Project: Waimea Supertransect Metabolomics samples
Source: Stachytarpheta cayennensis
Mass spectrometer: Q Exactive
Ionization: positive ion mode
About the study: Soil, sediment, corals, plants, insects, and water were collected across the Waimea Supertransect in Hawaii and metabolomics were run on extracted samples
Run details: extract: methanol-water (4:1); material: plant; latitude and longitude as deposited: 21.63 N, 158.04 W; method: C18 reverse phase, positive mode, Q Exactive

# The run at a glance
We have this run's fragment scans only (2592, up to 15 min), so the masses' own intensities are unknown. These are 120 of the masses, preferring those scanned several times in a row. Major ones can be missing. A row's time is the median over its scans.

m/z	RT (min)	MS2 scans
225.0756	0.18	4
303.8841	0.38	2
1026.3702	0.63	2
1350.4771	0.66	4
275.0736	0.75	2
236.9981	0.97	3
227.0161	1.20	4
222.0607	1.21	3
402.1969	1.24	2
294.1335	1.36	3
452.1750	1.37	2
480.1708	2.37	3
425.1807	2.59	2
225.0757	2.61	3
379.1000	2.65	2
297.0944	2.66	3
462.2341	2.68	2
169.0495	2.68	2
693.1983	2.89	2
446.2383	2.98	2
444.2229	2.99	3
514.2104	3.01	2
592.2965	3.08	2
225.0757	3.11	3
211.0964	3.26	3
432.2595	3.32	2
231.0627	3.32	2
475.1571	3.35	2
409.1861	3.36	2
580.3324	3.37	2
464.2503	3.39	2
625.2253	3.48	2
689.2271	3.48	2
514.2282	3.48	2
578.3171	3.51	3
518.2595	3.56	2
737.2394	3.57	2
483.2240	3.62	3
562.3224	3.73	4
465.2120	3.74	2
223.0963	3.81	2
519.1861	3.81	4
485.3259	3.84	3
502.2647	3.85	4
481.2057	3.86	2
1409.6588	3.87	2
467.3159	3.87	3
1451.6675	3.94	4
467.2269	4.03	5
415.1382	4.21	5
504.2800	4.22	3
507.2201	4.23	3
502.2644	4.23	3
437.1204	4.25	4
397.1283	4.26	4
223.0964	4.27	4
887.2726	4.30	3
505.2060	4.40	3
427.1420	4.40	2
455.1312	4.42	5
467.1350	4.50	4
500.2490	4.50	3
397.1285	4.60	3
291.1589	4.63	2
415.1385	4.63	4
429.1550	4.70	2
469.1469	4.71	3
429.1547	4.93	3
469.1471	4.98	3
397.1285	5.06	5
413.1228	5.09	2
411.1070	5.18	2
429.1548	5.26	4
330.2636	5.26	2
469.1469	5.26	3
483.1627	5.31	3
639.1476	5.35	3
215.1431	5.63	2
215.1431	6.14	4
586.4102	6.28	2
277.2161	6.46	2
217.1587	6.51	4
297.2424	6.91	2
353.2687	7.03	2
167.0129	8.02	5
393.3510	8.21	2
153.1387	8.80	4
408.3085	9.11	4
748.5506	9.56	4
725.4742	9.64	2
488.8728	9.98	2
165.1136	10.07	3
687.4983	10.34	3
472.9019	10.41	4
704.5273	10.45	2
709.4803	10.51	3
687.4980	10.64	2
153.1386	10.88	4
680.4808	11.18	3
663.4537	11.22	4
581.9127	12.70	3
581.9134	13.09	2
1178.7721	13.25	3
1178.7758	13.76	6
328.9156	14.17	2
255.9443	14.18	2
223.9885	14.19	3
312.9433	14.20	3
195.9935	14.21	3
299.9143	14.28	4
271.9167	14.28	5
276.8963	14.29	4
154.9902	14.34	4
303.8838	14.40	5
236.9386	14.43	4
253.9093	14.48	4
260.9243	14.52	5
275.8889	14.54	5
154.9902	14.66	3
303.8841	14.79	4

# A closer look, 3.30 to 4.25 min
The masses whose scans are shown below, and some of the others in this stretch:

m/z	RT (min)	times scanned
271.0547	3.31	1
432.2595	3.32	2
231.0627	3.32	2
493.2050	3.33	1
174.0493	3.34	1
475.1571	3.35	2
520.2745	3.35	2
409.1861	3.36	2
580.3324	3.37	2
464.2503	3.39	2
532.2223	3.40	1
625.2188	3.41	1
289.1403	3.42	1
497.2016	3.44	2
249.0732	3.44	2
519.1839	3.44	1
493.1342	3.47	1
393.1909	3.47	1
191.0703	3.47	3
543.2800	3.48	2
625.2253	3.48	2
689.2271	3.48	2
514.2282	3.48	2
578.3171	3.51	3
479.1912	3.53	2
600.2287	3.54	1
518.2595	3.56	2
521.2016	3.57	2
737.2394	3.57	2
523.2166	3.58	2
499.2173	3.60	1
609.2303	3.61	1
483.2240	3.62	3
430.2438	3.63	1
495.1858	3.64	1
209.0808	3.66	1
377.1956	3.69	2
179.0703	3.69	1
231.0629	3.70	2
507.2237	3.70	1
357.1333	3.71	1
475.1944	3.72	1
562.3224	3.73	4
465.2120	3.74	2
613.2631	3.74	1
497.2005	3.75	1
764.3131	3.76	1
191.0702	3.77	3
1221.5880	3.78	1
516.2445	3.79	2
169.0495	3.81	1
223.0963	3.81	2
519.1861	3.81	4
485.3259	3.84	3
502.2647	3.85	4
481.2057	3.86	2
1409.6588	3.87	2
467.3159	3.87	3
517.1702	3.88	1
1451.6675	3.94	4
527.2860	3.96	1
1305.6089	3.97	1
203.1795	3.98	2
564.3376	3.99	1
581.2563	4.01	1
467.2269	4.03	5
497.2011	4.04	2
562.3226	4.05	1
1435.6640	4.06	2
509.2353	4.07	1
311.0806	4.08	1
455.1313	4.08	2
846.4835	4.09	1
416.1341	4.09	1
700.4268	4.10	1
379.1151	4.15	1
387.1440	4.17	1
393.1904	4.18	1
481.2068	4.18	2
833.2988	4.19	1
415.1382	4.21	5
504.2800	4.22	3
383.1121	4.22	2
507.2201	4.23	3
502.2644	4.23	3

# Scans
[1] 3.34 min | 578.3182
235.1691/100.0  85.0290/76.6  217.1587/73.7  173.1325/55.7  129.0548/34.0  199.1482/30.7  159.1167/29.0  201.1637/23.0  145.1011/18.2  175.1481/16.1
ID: Ion C27H48NO12+, likely [M+NH4]+ of C27H44O12; structure open.
Peaks:
- m/z 235.1691 C15H23O2+
- m/z 217.1587 C15H21O+
- m/z 201.1637 C15H21+
- m/z 199.1482 C15H19+
- m/z 175.1481 C13H19+
- m/z 173.1325 C13H17+
- m/z 159.1167 C12H15+
- m/z 145.1011 C11H13+
- m/z 129.0548 C6H9O3+
- m/z 85.0290 C4H5O2+

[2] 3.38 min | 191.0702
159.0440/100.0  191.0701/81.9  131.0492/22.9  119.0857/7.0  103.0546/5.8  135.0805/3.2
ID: Ion formula C11H11O3+; adduct and structure open.
Peaks:
- m/z 191.0701 precursor
- m/z 159.0440 C10H7O2+ (loss of CH4O)
- m/z 131.0492 C9H7O+ (loss of C2H4O2)
- m/z 119.0857 C9H11+ (loss of C2O3)
- m/z 103.0546 C8H7+ (loss of C3H4O3)

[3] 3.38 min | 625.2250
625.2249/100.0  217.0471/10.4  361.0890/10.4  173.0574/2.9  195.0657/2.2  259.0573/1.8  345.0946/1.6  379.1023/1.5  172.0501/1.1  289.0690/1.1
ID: Ion C31H38NaO12+, likely [M+Na]+ of C31H38O12; structure open.
Peaks:
- m/z 625.2249 precursor
- m/z 379.1023 C18H19O9+
- m/z 361.0890 C16H18NaO8+
- m/z 345.0946 C16H18NaO7+
- m/z 289.0690 C13H14NaO6+
- m/z 259.0573 C12H12NaO5+
- m/z 217.0471 C10H10NaO4+
- m/z 195.0657 C10H11O4+
- m/z 173.0574 C9H10NaO2+
- m/z 172.0501 C9H9NaO2+•

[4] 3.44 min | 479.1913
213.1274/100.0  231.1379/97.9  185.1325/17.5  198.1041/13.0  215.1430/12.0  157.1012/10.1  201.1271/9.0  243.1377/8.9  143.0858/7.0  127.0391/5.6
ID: Ion formula C24H31O10+; adduct and structure open.
Peaks:
- m/z 243.1377 C16H19O2+
- m/z 231.1379 C15H19O2+
- m/z 215.1430 C15H19O+
- m/z 213.1274 C15H17O+
- m/z 201.1271 C14H17O+
- m/z 198.1041 C14H14O+•
- m/z 185.1325 C14H17+
- m/z 157.1012 C12H13+
- m/z 143.0858 C11H11+
- m/z 127.0391 C6H7O3+

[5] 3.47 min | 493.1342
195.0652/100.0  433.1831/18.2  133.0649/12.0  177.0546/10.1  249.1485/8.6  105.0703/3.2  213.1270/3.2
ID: Ion formula C23H25O12+; adduct and structure open.
Peaks:
- m/z 249.1485 C15H21O3+
- m/z 195.0652 C10H11O4+
- m/z 177.0546 C10H9O3+
- m/z 133.0649 C9H9O+

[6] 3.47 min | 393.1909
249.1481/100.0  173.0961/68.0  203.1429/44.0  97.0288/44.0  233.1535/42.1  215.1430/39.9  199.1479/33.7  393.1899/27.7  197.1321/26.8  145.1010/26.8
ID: Ion formula C21H29O7+; adduct and structure open.
Peaks:
- m/z 393.1899 precursor
- m/z 249.1481 C15H21O3+ (loss of C6H8O4)
- m/z 233.1535 C15H21O2+ (loss of C6H8O5)
- m/z 215.1430 C15H19O+ (loss of C6H10O6)
- m/z 203.1429 C14H19O+ (loss of C7H10O6)
- m/z 199.1479 C15H19+ (loss of C6H10O7)
- m/z 197.1321 C15H17+ (loss of C6H12O7)
- m/z 173.0961 C12H13O+
- m/z 145.1010 C11H13+
- m/z 97.0288 C5H5O2+

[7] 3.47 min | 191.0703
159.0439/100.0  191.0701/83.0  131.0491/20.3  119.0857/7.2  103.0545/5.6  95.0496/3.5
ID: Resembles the [M+H-H2O]+ spectrum of Sinapyl alcohol (COc1cc(C=CCO)cc(OC)c1O, m/z 193.0859); the precursor differs by -H2. Ion formula C11H11O3+. The formula is firmer than the structure.
Peaks:
- m/z 191.0701 precursor
- m/z 159.0439 C10H7O2+ (loss of CH4O)
- m/z 131.0491 C9H7O+ (loss of C2H4O2)
- m/z 119.0857 C9H11+ (loss of C2O3)
- m/z 103.0545 C8H7+ (loss of C3H4O3)
- m/z 95.0496 C6H7O+ (loss of C5H4O2)

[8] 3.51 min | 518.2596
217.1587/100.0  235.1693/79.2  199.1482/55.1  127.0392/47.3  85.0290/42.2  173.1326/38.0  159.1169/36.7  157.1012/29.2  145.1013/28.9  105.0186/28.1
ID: Ion formula C24H40NO11+; adduct and structure open.
Peaks:
- m/z 235.1693 C15H23O2+
- m/z 217.1587 C15H21O+
- m/z 199.1482 C15H19+
- m/z 173.1326 C13H17+
- m/z 159.1169 C12H15+
- m/z 157.1012 C12H13+
- m/z 145.1013 C11H13+
- m/z 127.0392 C6H7O3+
- m/z 105.0186 C3H5O4+
- m/z 85.0290 C4H5O2+

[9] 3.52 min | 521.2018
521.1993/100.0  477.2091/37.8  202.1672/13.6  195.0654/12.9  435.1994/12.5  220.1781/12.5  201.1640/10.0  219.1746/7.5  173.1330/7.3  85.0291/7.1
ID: By mass alone: 173.1330 C13H17+, 85.0291 C4H5O2+.

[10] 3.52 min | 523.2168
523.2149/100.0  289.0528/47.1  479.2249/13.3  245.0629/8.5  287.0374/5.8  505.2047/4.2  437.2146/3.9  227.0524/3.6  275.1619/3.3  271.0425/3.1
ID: Ion C24H36NaO11+, likely [M+Na]+ of C24H36O11; structure open.
Peaks:
- m/z 523.2149 precursor
- m/z 505.2047 C24H34NaO10+ (loss of H2O)
- m/z 479.2249 C23H36NaO9+ (loss of CO2)
- m/z 437.2146 C21H34NaO8+ (loss of C3H2O3)
- m/z 289.0528 C9H14NaO9+
- m/z 287.0374 C9H12NaO9+
- m/z 275.1619 C15H24NaO3+
- m/z 271.0425 C9H12NaO8+
- m/z 245.0629 C8H14NaO7+
- m/z 227.0524 C8H12NaO6+

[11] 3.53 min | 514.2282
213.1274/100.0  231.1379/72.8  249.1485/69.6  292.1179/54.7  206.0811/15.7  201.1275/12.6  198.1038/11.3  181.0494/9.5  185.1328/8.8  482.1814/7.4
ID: Ion formula C24H36NO11+; adduct and structure open.
Peaks:
- m/z 292.1179 C15H18NO5+
- m/z 249.1485 C15H21O3+
- m/z 231.1379 C15H19O2+
- m/z 213.1274 C15H17O+
- m/z 206.0811 C11H12NO3+
- m/z 201.1275 C14H17O+
- m/z 198.1038 C14H14O+•
- m/z 185.1328 C14H17+
- m/z 181.0494 C9H9O4+

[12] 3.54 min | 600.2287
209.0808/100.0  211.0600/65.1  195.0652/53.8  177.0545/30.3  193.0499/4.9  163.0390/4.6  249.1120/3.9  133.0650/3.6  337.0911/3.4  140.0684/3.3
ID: Ion C27H38NO14+, likely [M+NH4]+ of C27H34O14; structure open.
Peaks:
- m/z 211.0600 C10H11O5+
- m/z 209.0808 C11H13O4+
- m/z 195.0652 C10H11O4+
- m/z 193.0499 C10H9O4+
- m/z 177.0545 C10H9O3+
- m/z 163.0390 C9H7O3+

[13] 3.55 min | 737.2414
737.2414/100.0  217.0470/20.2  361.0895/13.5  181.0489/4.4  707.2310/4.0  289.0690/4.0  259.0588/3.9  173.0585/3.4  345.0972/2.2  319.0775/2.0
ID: Ion C36H42NaO15+, likely [M+Na]+ of C36H42O15; structure open.
Peaks:
- m/z 737.2414 precursor
- m/z 707.2310 C35H40NaO14+ (loss of CH2O)
- m/z 361.0895 C16H18NaO8+
- m/z 345.0972 C18H17O7+
- m/z 289.0690 C13H14NaO6+
- m/z 259.0588 C12H12NaO5+
- m/z 217.0470 C10H10NaO4+
- m/z 181.0489 C9H9O4+
- m/z 173.0585 C9H10NaO2+

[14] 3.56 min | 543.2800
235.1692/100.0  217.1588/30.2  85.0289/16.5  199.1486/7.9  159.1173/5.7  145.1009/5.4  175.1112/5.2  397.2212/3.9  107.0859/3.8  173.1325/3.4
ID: This mass peaks at the same time as that of scan 1, and the two masses fit one molecule, C27H44O12, as [M+NH4]+ there and [M+H-H2O]+ here. The ion is then C27H43O11+.
Peaks:
- m/z 235.1692 C15H23O2+
- m/z 217.1588 C15H21O+
- m/z 199.1486 C15H19+
- m/z 175.1112 C12H15O+
- m/z 159.1173 C12H15+
- m/z 145.1009 C11H13+
- m/z 85.0289 C4H5O2+

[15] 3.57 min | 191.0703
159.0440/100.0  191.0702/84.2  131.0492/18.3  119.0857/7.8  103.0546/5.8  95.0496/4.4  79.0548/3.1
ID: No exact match. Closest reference: Sinapyl alcohol, COc1cc(C=CCO)cc(OC)c1O ([M+H-H2O]+ 193.0859), shifted by -2.0157 (-H2). That gives C11H11O3+. The scaffold is a hypothesis.
Peaks:
- m/z 191.0702 precursor
- m/z 159.0440 C10H7O2+ (loss of CH4O)
- m/z 131.0492 C9H7O+ (loss of C2H4O2)
- m/z 119.0857 C9H11+ (loss of C2O3)
- m/z 103.0546 C8H7+ (loss of C3H4O3)
- m/z 95.0496 C6H7O+ (loss of C5H4O2)
- m/z 79.0548 C6H7+ (loss of C5H4O3)

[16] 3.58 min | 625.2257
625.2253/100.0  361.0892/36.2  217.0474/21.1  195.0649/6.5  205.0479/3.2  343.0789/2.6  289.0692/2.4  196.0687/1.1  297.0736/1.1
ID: Ion C31H38NaO12+, likely [M+Na]+ of C31H38O12; structure open.
Peaks:
- m/z 625.2253 precursor
- m/z 361.0892 C16H18NaO8+
- m/z 343.0789 C16H16NaO7+
- m/z 289.0692 C13H14NaO6+
- m/z 217.0474 C10H10NaO4+
- m/z 205.0479 C9H10NaO4+
- m/z 195.0649 C10H11O4+

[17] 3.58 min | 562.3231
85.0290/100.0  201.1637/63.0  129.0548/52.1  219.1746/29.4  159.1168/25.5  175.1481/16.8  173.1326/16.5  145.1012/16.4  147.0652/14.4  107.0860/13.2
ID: Ion C27H48NO11+, likely [M+NH4]+ of C27H44O11; structure open.
Peaks:
- m/z 219.1746 C15H23O+
- m/z 201.1637 C15H21+
- m/z 175.1481 C13H19+
- m/z 173.1326 C13H17+
- m/z 159.1168 C12H15+
- m/z 147.0652 C6H11O4+
- m/z 145.1012 C11H13+
- m/z 129.0548 C6H9O3+
- m/z 107.0860 C8H11+
- m/z 85.0290 C4H5O2+

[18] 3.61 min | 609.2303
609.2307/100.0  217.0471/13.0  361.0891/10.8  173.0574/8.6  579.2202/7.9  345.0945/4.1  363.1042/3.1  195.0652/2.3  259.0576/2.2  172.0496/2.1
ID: Ion C31H38NaO11+, likely [M+Na]+ of C31H38O11; structure open.
Peaks:
- m/z 609.2307 precursor
- m/z 579.2202 C30H36NaO10+ (loss of CH2O)
- m/z 361.0891 C16H18NaO8+
- m/z 345.0945 C16H18NaO7+
- m/z 259.0576 C12H12NaO5+
- m/z 217.0471 C10H10NaO4+
- m/z 195.0652 C10H11O4+
- m/z 173.0574 C9H10NaO2+
- m/z 172.0496 C9H9NaO2+•

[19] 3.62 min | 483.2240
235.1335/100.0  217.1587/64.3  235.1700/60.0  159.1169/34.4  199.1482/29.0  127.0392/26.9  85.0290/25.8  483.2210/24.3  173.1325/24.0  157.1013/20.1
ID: Best ion formula, uncertain: C24H35O10+. A better scan would help confirm this.
Peaks:
- m/z 483.2210 precursor
- m/z 235.1700 C15H23O2+
- m/z 235.1335 C14H19O3+
- m/z 217.1587 C15H21O+
- m/z 199.1482 C15H19+
- m/z 173.1325 C13H17+
- m/z 159.1169 C12H15+
- m/z 157.1013 C12H13+
- m/z 127.0392 C6H7O3+
- m/z 85.0290 C4H5O2+

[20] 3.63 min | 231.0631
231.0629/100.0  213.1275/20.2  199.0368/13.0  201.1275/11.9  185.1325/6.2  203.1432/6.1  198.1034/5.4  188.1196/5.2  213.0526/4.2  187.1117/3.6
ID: Ion C11H12NaO4+, likely [M+Na]+ of C11H12O4; structure open.

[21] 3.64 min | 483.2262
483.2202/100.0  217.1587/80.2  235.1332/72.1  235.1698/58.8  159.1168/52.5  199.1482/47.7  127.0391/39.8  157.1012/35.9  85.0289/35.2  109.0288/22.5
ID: By mass alone: 159.1168 C12H15+, 157.1012 C12H13+, 127.0391 C6H7O3+, 109.0288 C6H5O2+, 85.0289 C4H5O2+.

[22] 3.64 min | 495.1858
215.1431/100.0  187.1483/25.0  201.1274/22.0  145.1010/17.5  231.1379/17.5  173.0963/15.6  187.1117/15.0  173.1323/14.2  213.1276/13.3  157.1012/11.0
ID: C24H31O11+ fits the precursor's mass; [M+H]+ of C24H30O11. Structure not assigned.
Peaks:
- m/z 231.1379 C15H19O2+
- m/z 215.1431 C15H19O+
- m/z 213.1276 C15H17O+
- m/z 201.1274 C14H17O+
- m/z 187.1483 C14H19+
- m/z 187.1117 C13H15O+
- m/z 173.1323 C13H17+
- m/z 173.0963 C12H13O+
- m/z 157.1012 C12H13+
- m/z 145.1010 C11H13+

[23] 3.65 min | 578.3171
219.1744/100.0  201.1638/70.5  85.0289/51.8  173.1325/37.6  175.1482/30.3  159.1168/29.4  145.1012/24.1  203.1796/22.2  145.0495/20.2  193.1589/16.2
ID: Ion C27H48NO12+, likely [M+NH4]+ of C27H44O12; structure open.
Peaks:
- m/z 219.1744 C15H23O+
- m/z 203.1796 C15H23+
- m/z 201.1638 C15H21+
- m/z 193.1589 C13H21O+
- m/z 175.1482 C13H19+
- m/z 173.1325 C13H17+
- m/z 159.1168 C12H15+
- m/z 145.1012 C11H13+
- m/z 145.0495 C6H9O4+
- m/z 85.0289 C4H5O2+

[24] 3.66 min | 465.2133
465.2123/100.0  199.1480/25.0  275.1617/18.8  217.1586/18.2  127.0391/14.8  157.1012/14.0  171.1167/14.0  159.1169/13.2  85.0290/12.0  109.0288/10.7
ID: By mass alone: 171.1167 C13H15+, 159.1169 C12H15+, 157.1012 C12H13+, 127.0391 C6H7O3+, 109.0288 C6H5O2+, 85.0290 C4H5O2+.

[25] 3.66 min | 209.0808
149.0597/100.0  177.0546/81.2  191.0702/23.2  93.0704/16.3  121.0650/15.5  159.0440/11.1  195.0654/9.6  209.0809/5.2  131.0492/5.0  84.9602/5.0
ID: Ion formula C11H13O4+; adduct and structure open.
Peaks:
- m/z 209.0809 precursor
- m/z 195.0654 C10H11O4+ (loss of CH2)
- m/z 191.0702 C11H11O3+ (loss of H2O)
- m/z 177.0546 C10H9O3+ (loss of CH4O)
- m/z 159.0440 C10H7O2+
- m/z 149.0597 C9H9O2+ (loss of C2H4O2)
- m/z 131.0492 C9H7O+ (loss of C2H6O3)
- m/z 121.0650 C8H9O+ (loss of C3H4O3)
- m/z 93.0704 C7H9+ (loss of C4H4O4)

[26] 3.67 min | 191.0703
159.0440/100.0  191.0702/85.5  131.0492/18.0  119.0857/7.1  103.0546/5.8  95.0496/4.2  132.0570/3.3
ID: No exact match. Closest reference: Sinapyl alcohol, COc1cc(C=CCO)cc(OC)c1O ([M+H-H2O]+ 193.0859), shifted by -2.0157 (-H2). Ion formula C11H11O3+. Treat the relationship as a lead only.
Peaks:
- m/z 191.0702 precursor
- m/z 159.0440 C10H7O2+ (loss of CH4O)
- m/z 131.0492 C9H7O+ (loss of C2H4O2)
- m/z 119.0857 C9H11+ (loss of C2O3)
- m/z 103.0546 C8H7+ (loss of C3H4O3)
- m/z 95.0496 C6H7O+ (loss of C5H4O2)

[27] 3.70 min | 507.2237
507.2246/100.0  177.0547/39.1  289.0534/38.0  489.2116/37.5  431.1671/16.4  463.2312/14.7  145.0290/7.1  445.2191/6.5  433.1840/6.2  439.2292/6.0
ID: Unassigned.

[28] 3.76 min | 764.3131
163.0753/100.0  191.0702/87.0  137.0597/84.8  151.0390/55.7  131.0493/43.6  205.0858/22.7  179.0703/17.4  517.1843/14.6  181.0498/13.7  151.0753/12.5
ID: Ion C37H50NO16+, likely [M+NH4]+ of C37H46O16; structure open. Class: Lignan glycosides.
Peaks:
- m/z 205.0858 C12H13O3+
- m/z 191.0702 C11H11O3+
- m/z 181.0498 C9H9O4+
- m/z 179.0703 C10H11O3+
- m/z 163.0753 C10H11O2+
- m/z 151.0753 C9H11O2+
- m/z 151.0390 C8H7O3+
- m/z 137.0597 C8H9O2+
- m/z 131.0493 C9H7O+

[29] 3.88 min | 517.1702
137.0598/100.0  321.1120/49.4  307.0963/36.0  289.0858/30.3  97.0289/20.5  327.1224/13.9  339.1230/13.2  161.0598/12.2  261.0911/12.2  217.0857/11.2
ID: Ion formula C26H29O11+; adduct and structure open.
Peaks:
- m/z 339.1230 C20H19O5+ (loss of C6H10O6)
- m/z 327.1224 C19H19O5+ (loss of C7H10O6)
- m/z 321.1120 C20H17O4+ (loss of C6H12O7)
- m/z 307.0963 C19H15O4+
- m/z 289.0858 C19H13O3+
- m/z 261.0911 C18H13O2+
- m/z 217.0857 C13H13O3+
- m/z 161.0598 C10H9O2+
- m/z 137.0598 C8H9O2+
- m/z 97.0289 C5H5O2+

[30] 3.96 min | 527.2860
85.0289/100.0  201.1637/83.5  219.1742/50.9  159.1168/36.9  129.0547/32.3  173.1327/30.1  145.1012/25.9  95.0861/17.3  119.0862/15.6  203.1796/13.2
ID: Formula candidates: C27H43O10+ 0.46. Losses from the precursor: C12H20O10 to 203.1796. By mass alone: 173.1327 C13H17+, 159.1168 C12H15+, 145.1012 C11H13+, 129.0547 C6H9O3+, 119.0862 C9H11+, 95.0861 C7H11+, 85.0289 C4H5O2+.

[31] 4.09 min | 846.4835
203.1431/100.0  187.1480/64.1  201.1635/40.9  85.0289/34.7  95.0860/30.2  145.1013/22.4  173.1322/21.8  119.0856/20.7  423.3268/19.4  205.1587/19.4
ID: Ion C42H72NO16+, likely [M+NH4]+ of C42H68O16; structure open.
Peaks:
- m/z 423.3268 C29H43O2+
- m/z 205.1587 C14H21O+
- m/z 203.1431 C14H19O+
- m/z 201.1635 C15H21+
- m/z 187.1480 C14H19+
- m/z 173.1322 C13H17+
- m/z 145.1013 C11H13+
- m/z 119.0856 C9H11+
- m/z 95.0860 C7H11+
- m/z 85.0289 C4H5O2+

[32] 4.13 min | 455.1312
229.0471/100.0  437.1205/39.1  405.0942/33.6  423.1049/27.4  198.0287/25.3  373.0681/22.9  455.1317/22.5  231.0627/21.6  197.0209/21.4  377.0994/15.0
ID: Best ion formula, uncertain: C22H24NaO9+.
Peaks:
- m/z 455.1317 precursor
- m/z 437.1205 C22H22NaO8+ (loss of H2O)
- m/z 423.1049 C21H20NaO8+ (loss of CH4O)
- m/z 377.0994 C20H18NaO6+ (loss of C2H6O3)
- m/z 231.0627 C11H12NaO4+
- m/z 229.0471 C11H10NaO4+
- m/z 198.0287 C10H7NaO3+•
- m/z 197.0209 C10H6NaO3+

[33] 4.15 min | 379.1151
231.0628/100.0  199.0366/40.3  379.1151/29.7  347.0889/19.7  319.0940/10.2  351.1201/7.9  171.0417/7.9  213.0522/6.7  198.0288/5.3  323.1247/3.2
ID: Best ion formula, uncertain: C20H20NaO6+.
Peaks:
- m/z 379.1151 precursor
- m/z 351.1201 C19H20NaO5+ (loss of CO)
- m/z 347.0889 C19H16NaO5+ (loss of CH4O)
- m/z 319.0940 C18H16NaO4+ (loss of C2H4O2)
- m/z 231.0628 C11H12NaO4+ (loss of C9H8O2)
- m/z 213.0522 C11H10NaO3+ (loss of C9H10O3)
- m/z 199.0366 C10H8NaO3+ (loss of C10H12O3)
- m/z 171.0417 C9H8NaO2+

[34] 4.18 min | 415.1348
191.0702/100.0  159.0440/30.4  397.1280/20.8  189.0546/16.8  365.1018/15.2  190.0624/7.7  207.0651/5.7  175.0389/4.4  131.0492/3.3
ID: Best ion formula, uncertain: C20H24NaO8+. Another ion of the same compound would help confirm this.
Peaks:
- m/z 207.0651 C11H11O4+
- m/z 191.0702 C11H11O3+
- m/z 189.0546 C11H9O3+
- m/z 175.0389 C10H7O3+
- m/z 159.0440 C10H7O2+

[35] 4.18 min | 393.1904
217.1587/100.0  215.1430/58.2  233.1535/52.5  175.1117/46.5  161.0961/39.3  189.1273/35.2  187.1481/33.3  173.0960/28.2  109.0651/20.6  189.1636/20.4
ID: Ion C21H29O7+, likely [M+H]+ of C21H28O7; structure open.
Peaks:
- m/z 233.1535 C15H21O2+ (loss of C6H8O5)
- m/z 217.1587 C15H21O+ (loss of C6H8O6)
- m/z 215.1430 C15H19O+ (loss of C6H10O6)
- m/z 189.1636 C14H21+
- m/z 189.1273 C13H17O+
- m/z 187.1481 C14H19+
- m/z 175.1117 C12H15O+
- m/z 173.0960 C12H13O+
- m/z 161.0961 C11H13O+
- m/z 109.0651 C7H9O+

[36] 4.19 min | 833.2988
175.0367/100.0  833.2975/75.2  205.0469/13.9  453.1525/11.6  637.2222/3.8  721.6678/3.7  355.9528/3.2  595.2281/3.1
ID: Ion C42H50NaO16+, likely [M+Na]+ of C42H50O16; structure open.
Ranked candidates for C42H50O16 [M+Na]+:
- COc1cc(C(O)C(CO)Oc2c(OC)cc(C3OCC4C(c5cc(OC)c(OC(CO)C(O)c6ccc(O)c(OC)c6)c(OC)c5)OCC34)cc2OC)ccc1O 0.22
- COc1cc(C(O)C(CO)Oc2ccc(C(O)C(CO)Oc3c(OC)cc(C4OCC5C(c6cc(OC)c(O)c(OC)c6)OCC45)cc3OC)cc2OC)ccc1O 0.06
- COc1cc(C(O)C(CO)Oc2c(OC)cc(C(O)C(CO)Oc3c(OC)cc(C4Oc5c(OC)cc(C=CCO)cc5C4CO)cc3OC)cc2OC)ccc1O 0.05
- COc1cc(C(O)C(CO)Oc2c(OC)cc(C3OCC4C(c5cc(OC)c(OC(CO)C(O)c6cccc(O)c6OC)c(OC)c5)OCC34)cc2OC)ccc1O 0.04
- none of these 0.63
Peaks:
- m/z 833.2975 precursor
- m/z 453.1525 C23H26NaO8+
- m/z 205.0469 C9H10NaO4+
- m/z 175.0367 C8H8NaO3+

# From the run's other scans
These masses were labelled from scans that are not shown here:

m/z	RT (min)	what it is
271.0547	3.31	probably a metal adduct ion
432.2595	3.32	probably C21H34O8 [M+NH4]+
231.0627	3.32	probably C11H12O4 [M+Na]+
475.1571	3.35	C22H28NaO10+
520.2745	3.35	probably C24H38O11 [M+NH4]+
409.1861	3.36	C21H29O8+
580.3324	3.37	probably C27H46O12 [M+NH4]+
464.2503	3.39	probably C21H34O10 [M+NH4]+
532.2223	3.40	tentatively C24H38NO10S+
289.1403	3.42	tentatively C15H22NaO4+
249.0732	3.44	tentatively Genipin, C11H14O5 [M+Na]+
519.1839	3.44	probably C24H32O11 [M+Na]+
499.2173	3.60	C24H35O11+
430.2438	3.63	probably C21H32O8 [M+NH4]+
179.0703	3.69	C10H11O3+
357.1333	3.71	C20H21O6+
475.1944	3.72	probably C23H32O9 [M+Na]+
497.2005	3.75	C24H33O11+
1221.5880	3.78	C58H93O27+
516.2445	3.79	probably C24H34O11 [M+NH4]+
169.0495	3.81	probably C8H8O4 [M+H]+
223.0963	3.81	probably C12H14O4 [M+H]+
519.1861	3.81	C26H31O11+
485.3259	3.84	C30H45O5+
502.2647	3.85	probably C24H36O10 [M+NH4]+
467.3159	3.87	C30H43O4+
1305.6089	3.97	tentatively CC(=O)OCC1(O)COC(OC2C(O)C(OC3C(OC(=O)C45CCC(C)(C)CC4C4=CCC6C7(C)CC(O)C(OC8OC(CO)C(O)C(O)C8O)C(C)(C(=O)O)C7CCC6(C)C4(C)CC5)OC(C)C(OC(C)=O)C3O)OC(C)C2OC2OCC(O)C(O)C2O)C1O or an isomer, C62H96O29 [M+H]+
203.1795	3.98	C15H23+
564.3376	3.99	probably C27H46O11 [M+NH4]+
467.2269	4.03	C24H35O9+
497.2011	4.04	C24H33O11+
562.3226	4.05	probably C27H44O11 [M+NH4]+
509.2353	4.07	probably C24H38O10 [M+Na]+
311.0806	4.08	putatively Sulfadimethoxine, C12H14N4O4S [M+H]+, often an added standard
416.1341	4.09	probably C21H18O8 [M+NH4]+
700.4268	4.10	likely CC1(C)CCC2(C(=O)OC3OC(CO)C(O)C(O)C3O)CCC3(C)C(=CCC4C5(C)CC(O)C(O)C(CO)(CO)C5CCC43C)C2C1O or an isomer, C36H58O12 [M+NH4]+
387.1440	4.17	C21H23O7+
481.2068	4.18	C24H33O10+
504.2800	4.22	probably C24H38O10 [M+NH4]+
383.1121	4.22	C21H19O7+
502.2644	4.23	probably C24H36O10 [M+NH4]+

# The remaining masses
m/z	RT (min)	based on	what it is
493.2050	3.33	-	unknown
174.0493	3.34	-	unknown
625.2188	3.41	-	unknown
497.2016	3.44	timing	probably [M+H]+ of the molecule that gives 519.1839 (C24H32O11)
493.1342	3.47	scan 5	C23H25O12+
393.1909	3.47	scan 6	C21H29O7+
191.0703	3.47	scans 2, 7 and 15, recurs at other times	C11H11O3+ (perhaps background, or a peak's tail)
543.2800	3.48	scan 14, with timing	probably [M+H-H2O]+ of the molecule that gives 578.3171 (C27H44O12)
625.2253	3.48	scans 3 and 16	probably C31H38O12 [M+Na]+
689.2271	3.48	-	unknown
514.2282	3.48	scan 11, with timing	probably [M+NH4]+ of the molecule that gives 519.1839 (C24H32O11)
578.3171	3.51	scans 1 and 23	probably C27H44O12 [M+NH4]+
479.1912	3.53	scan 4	C24H31O10+
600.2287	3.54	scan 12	probably C27H34O14 [M+NH4]+
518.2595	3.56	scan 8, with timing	probably [M+NH4]+ of the molecule that gives 523.2166 (C24H36O11)
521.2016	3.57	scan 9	unknown
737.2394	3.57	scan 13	probably C36H42O15 [M+Na]+
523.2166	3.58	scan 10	probably C24H36O11 [M+Na]+
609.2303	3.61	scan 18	probably C31H38O11 [M+Na]+
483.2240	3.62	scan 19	tentatively C24H35O10+
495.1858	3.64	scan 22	probably C24H30O11 [M+H]+
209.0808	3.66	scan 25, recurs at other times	C11H13O4+ (perhaps background, or a peak's tail)
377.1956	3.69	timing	probably [M+H-2H2O]+ of the molecule that gives 430.2438 (C21H32O8)
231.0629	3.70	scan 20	probably C11H12O4 [M+Na]+
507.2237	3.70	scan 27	unknown
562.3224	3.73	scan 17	probably C27H44O11 [M+NH4]+
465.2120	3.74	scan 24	unknown
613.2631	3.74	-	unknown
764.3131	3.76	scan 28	probably C37H46O16 [M+NH4]+
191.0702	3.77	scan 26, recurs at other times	C11H11O3+ (perhaps background, or a peak's tail)
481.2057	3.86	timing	probably [M+H-H2O]+ of the molecule that gives 516.2445 (C24H34O11)
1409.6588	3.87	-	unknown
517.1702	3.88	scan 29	C26H29O11+
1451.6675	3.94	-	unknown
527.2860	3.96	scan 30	unknown
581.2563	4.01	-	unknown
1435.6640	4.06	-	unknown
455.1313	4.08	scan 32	tentatively C22H24NaO9+
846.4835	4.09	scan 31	probably C42H68O16 [M+NH4]+
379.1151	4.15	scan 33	tentatively C20H20NaO6+
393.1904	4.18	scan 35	probably C21H28O7 [M+H]+
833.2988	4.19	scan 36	probably C42H50O16 [M+Na]+
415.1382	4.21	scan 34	tentatively C20H24NaO8+
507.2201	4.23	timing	probably [M+Na]+ of the molecule that gives 502.2644 (C24H36O10)

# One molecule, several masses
- At 3.44 min, 3 masses probably come from one molecule, C24H32O11: 519.1839 [M+Na]+, 497.2016 [M+H]+ and 514.2282 [M+NH4]+.
- At 3.51 min, 2 masses probably come from one molecule, C27H44O12: 578.3171 [M+NH4]+ and 543.2800 [M+H-H2O]+.
- At 3.58 min, 2 masses probably come from one molecule, C24H36O11: 523.2166 [M+Na]+ and 518.2595 [M+NH4]+.
- At 3.63 min, 2 masses probably come from one molecule, C21H32O8: 430.2438 [M+NH4]+ and 377.1956 [M+H-2H2O]+.
- At 3.79 min, 2 masses probably come from one molecule, C24H34O11: 516.2445 [M+NH4]+ and 481.2057 [M+H-H2O]+.
- At 4.23 min, 2 masses probably come from one molecule, C24H36O10: 502.2644 [M+NH4]+ and 507.2201 [M+Na]+.